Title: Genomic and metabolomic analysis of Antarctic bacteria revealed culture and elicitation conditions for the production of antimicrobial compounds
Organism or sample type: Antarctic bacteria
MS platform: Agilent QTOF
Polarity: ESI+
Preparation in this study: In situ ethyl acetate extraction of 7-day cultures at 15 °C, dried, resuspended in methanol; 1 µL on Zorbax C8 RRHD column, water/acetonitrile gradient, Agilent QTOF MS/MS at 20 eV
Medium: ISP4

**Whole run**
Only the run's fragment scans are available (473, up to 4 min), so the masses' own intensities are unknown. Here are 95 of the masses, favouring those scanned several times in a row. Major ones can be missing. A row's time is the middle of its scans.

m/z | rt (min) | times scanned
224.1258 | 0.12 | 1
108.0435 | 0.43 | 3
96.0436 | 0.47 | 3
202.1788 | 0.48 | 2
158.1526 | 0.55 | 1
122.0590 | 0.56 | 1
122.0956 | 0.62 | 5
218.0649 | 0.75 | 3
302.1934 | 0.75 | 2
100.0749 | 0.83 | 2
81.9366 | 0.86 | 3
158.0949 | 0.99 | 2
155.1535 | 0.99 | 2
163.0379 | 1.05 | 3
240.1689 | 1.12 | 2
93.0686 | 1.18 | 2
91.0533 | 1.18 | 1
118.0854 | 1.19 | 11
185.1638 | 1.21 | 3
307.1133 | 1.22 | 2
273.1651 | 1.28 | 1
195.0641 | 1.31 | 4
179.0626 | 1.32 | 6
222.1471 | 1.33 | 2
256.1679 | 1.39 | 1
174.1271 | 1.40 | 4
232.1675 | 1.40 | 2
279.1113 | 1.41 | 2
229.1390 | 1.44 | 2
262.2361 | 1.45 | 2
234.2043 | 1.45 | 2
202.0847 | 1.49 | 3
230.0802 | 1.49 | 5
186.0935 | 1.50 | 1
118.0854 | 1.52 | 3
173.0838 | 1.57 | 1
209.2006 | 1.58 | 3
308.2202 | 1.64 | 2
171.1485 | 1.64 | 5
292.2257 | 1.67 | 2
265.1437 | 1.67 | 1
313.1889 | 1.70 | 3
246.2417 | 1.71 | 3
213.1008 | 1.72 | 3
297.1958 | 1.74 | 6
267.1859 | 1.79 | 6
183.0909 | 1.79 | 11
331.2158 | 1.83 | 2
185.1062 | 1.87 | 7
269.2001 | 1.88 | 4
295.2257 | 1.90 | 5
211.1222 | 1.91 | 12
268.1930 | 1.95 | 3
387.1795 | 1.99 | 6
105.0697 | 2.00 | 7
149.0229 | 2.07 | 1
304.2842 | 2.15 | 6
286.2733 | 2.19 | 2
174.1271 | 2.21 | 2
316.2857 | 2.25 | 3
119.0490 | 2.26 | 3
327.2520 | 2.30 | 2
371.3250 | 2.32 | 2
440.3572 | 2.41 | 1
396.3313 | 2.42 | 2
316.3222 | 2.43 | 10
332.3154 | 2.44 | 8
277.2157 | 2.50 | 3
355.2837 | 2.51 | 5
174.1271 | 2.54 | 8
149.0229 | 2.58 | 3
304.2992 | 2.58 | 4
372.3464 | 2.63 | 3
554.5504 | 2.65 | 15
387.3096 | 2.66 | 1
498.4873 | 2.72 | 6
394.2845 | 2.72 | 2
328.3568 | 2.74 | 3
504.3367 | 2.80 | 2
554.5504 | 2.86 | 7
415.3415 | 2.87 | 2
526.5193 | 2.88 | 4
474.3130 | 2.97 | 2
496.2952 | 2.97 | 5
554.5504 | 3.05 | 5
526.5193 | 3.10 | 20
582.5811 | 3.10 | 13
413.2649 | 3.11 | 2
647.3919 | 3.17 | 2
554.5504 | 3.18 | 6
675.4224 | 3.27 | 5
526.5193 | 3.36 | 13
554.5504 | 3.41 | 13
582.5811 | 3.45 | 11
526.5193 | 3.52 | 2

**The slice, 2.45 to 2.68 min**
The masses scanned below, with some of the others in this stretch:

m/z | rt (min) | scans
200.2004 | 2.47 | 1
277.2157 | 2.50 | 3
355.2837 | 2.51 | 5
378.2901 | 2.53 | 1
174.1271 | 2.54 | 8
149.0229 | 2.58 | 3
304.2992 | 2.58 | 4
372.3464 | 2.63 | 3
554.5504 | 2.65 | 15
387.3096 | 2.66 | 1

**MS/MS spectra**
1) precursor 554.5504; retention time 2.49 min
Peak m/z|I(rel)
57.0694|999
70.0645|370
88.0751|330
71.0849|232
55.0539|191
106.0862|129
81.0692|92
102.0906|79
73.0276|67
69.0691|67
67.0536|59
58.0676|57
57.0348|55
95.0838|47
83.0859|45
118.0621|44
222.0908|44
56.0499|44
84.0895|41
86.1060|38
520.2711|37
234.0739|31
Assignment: Tentative composition C35H72NO3+.
Peak assignments: 95.0838 C7H11+ | 83.0859 C6H11+ | 81.0692 C6H9+ | 73.0276 C3H5O2+ | 71.0849 C5H11+ | 69.0691 C5H9+ | 67.0536 C5H7+ | 57.0694 C4H9+ | 57.0348 C3H5O+ | 55.0539 C4H7+

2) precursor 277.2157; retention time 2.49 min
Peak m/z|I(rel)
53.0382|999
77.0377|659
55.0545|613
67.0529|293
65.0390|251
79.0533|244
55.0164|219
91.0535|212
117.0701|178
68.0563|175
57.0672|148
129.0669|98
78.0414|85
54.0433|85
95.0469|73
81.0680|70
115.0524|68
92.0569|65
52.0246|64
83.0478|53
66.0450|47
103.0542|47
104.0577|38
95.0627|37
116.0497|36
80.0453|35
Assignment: C18H29O2+; most likely C18H28O2 as [M+H]+. No structure assigned. Class: Fatty Acyls.
Peak assignments: 117.0701 C9H9+ | 115.0524 C9H7+ | 103.0542 C8H7+ | 91.0535 C7H7+ | 83.0478 C5H7O+ | 81.0680 C6H9+ | 79.0533 C6H7+ | 77.0377 C6H5+ | 67.0529 C5H7+ | 65.0390 C5H5+ | 55.0545 C4H7+ | 55.0164 C3H3O+ | 53.0382 C4H5+

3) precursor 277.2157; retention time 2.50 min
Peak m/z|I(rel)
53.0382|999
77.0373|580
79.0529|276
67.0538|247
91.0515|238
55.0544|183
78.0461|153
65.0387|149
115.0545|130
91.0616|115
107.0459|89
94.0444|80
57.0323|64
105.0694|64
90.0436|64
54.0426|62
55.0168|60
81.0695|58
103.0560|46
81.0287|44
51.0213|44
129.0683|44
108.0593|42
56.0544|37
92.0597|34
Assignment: C18H29O2+; most likely C18H28O2 as [M+H]+. No structure assigned.
Peak assignments: 129.0683 C10H9+ | 115.0545 C9H7+ | 105.0694 C8H9+ | 81.0695 C6H9+ | 79.0529 C6H7+ | 77.0373 C6H5+ | 67.0538 C5H7+ | 65.0387 C5H5+ | 57.0323 C3H5O+ | 55.0544 C4H7+ | 55.0168 C3H3O+ | 53.0382 C4H5+ | 51.0213 C4H3+

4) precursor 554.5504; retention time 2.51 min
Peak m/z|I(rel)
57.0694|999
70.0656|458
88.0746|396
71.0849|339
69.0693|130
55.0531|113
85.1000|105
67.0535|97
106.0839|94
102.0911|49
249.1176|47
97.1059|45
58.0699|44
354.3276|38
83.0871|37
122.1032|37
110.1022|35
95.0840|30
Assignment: Tentative composition C35H72NO3+.
Peak assignments: 85.1000 C6H13+ | 71.0849 C5H11+ | 69.0693 C5H9+ | 67.0535 C5H7+ | 57.0694 C4H9+ | 55.0531 C4H7+

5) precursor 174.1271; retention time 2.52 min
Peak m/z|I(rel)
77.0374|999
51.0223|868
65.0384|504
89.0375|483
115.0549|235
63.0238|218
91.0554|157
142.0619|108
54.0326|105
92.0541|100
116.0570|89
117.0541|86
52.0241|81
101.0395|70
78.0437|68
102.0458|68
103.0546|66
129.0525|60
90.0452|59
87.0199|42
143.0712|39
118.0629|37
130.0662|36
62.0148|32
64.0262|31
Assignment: [M+H]+ of C12H15N; best candidate, uncertain: 2,2,4-Trimethyl-1,2-dihydroquinoline, CC1=CC(C)(C)Nc2ccccc21.
Peak assignments: 115.0549 C9H7+ (loss of C3H9N) | 103.0546 C8H7+ (loss of C4H9N) | 101.0395 C8H5+ (loss of C4H11N) | 91.0554 C7H7+ (loss of C5H9N) | 89.0375 C7H5+ (loss of C5H11N) | 77.0374 C6H5+ (loss of C6H11N) | 65.0384 C5H5+ | 63.0238 C5H3+ | 54.0326 C3H4N+ | 51.0223 C4H3+
Chance of each structure for C12H15N [M+H]+: 0.56 2,2,4-Trimethyl-1,2-dihydroquinoline, CC1=CC(C)(C)Nc2ccccc21 | 0.44 none of these

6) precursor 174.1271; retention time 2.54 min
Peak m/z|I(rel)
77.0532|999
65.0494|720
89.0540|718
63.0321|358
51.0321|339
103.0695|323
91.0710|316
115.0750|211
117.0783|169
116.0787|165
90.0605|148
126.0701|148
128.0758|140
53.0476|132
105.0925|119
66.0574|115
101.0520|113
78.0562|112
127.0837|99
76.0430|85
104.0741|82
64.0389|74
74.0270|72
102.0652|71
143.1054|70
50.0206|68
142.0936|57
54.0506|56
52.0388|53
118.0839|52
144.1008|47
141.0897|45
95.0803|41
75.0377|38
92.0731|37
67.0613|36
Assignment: Ion formula C12H16N+; adduct and structure open. A better scan would help confirm this. Some main peaks are unassigned, so the spectrum may be mixed.

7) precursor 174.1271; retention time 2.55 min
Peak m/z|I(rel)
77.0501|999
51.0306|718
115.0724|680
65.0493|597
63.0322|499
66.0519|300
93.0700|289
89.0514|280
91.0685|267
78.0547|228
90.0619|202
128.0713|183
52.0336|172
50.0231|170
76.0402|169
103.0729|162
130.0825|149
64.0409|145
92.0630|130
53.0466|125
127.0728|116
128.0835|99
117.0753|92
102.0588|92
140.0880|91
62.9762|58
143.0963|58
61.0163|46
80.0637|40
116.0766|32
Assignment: Ion formula C12H16N+; adduct and structure open. A better scan would help confirm this. Some main peaks are unassigned, so the spectrum may be mixed.

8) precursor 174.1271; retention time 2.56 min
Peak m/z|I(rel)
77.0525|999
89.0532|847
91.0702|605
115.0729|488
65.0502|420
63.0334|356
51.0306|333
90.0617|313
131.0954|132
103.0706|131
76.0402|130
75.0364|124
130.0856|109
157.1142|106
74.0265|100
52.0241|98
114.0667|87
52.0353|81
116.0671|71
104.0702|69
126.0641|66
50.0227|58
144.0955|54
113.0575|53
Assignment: Ion formula C12H16N+; adduct and structure open. A better scan would help confirm this. Some main peaks are unassigned, so the spectrum may be mixed.

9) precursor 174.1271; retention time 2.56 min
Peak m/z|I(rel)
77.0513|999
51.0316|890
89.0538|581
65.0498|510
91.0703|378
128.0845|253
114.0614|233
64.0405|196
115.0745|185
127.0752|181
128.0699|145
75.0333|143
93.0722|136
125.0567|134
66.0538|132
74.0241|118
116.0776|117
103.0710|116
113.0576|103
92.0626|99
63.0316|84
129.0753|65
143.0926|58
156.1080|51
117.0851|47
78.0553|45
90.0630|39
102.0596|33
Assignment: Ion formula C12H16N+; adduct and structure open. A better scan would help confirm this. Some main peaks are unassigned, so the spectrum may be mixed.

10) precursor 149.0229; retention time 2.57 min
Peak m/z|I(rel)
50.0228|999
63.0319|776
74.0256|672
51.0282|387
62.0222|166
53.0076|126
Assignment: Tentative composition C8H5O3+. Some main peaks are unassigned, so the spectrum may be mixed.

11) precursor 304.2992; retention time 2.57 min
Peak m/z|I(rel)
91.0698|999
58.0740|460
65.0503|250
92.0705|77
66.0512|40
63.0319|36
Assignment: Ion formula C21H38N+; adduct and structure open. Some main peaks are unassigned, so the spectrum may be mixed.

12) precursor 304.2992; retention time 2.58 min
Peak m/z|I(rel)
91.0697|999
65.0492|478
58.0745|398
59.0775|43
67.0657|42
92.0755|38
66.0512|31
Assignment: Ion formula C21H38N+; adduct and structure open. Some main peaks are unassigned, so the spectrum may be mixed.

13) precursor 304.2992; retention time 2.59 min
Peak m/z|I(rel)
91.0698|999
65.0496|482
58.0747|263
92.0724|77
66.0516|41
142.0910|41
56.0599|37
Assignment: Ion formula C21H38N+; adduct and structure open. Some main peaks are unassigned, so the spectrum may be mixed.

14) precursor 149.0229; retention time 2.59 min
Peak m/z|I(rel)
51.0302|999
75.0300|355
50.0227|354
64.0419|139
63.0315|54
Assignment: Tentative composition C8H5O3+. A better scan would help confirm this. Some main peaks are unassigned, so the spectrum may be mixed.

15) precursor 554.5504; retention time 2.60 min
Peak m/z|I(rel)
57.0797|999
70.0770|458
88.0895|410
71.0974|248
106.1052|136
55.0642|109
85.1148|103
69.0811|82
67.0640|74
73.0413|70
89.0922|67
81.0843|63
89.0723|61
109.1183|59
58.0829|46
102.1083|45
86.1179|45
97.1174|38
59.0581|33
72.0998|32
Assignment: Tentative composition C35H72NO3+. A better scan would help confirm this. Some main peaks are unassigned, so the spectrum may be mixed.

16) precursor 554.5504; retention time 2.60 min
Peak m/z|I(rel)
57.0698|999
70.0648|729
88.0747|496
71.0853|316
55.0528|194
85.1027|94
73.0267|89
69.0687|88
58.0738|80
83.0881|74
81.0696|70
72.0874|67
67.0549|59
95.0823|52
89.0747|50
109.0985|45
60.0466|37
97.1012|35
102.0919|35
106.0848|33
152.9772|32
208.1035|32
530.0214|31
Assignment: Tentative composition C35H72NO3+.
Peak assignments: 81.0696 C6H9+ | 73.0267 C3H5O2+ | 71.0853 C5H11+ | 69.0687 C5H9+ | 67.0549 C5H7+ | 57.0698 C4H9+ | 55.0528 C4H7+

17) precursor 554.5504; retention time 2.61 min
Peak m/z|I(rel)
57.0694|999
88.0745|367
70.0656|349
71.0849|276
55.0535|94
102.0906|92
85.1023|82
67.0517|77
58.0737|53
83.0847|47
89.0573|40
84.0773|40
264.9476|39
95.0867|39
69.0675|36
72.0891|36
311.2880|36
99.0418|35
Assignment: Tentative composition C35H72NO3+.
Peak assignments: 85.1023 C6H13+ | 83.0847 C6H11+ | 71.0849 C5H11+ | 57.0694 C4H9+ | 55.0535 C4H7+

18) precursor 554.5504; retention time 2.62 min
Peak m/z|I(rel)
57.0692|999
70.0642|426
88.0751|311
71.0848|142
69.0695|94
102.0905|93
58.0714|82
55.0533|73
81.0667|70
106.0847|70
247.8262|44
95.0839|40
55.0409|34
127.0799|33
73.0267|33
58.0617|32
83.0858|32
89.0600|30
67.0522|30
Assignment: Tentative composition C35H72NO3+.
Peak assignments: 95.0839 C7H11+ | 71.0848 C5H11+ | 69.0695 C5H9+ | 57.0692 C4H9+ | 55.0533 C4H7+

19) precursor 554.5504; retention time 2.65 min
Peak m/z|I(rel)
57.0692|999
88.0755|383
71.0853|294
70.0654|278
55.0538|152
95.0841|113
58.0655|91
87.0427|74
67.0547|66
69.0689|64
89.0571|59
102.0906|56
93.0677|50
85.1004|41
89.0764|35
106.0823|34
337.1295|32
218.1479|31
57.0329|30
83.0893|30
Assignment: Tentative composition C35H72NO3+.
Peak assignments: 95.0841 C7H11+ | 87.0427 C4H7O2+ | 85.1004 C6H13+ | 71.0853 C5H11+ | 69.0689 C5H9+ | 67.0547 C5H7+ | 57.0692 C4H9+ | 55.0538 C4H7+

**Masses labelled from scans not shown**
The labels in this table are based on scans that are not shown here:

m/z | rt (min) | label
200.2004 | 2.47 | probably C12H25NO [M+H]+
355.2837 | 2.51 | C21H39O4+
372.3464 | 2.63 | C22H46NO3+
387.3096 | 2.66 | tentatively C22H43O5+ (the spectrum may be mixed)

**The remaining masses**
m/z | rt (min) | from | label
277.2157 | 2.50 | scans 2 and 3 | probably C18H28O2 [M+H]+
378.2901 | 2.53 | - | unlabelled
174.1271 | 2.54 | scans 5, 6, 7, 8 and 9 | tentatively 2,2,4-Trimethyl-1,2-dihydroquinoline, C12H15N [M+H]+, usually a lab contaminant
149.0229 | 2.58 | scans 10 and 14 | tentatively C8H5O3+ (the spectrum may be mixed)
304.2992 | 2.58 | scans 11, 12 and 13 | probably C21H38N+ (the spectrum may be mixed)
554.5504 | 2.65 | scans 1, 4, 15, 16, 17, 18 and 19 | tentatively C35H72NO3+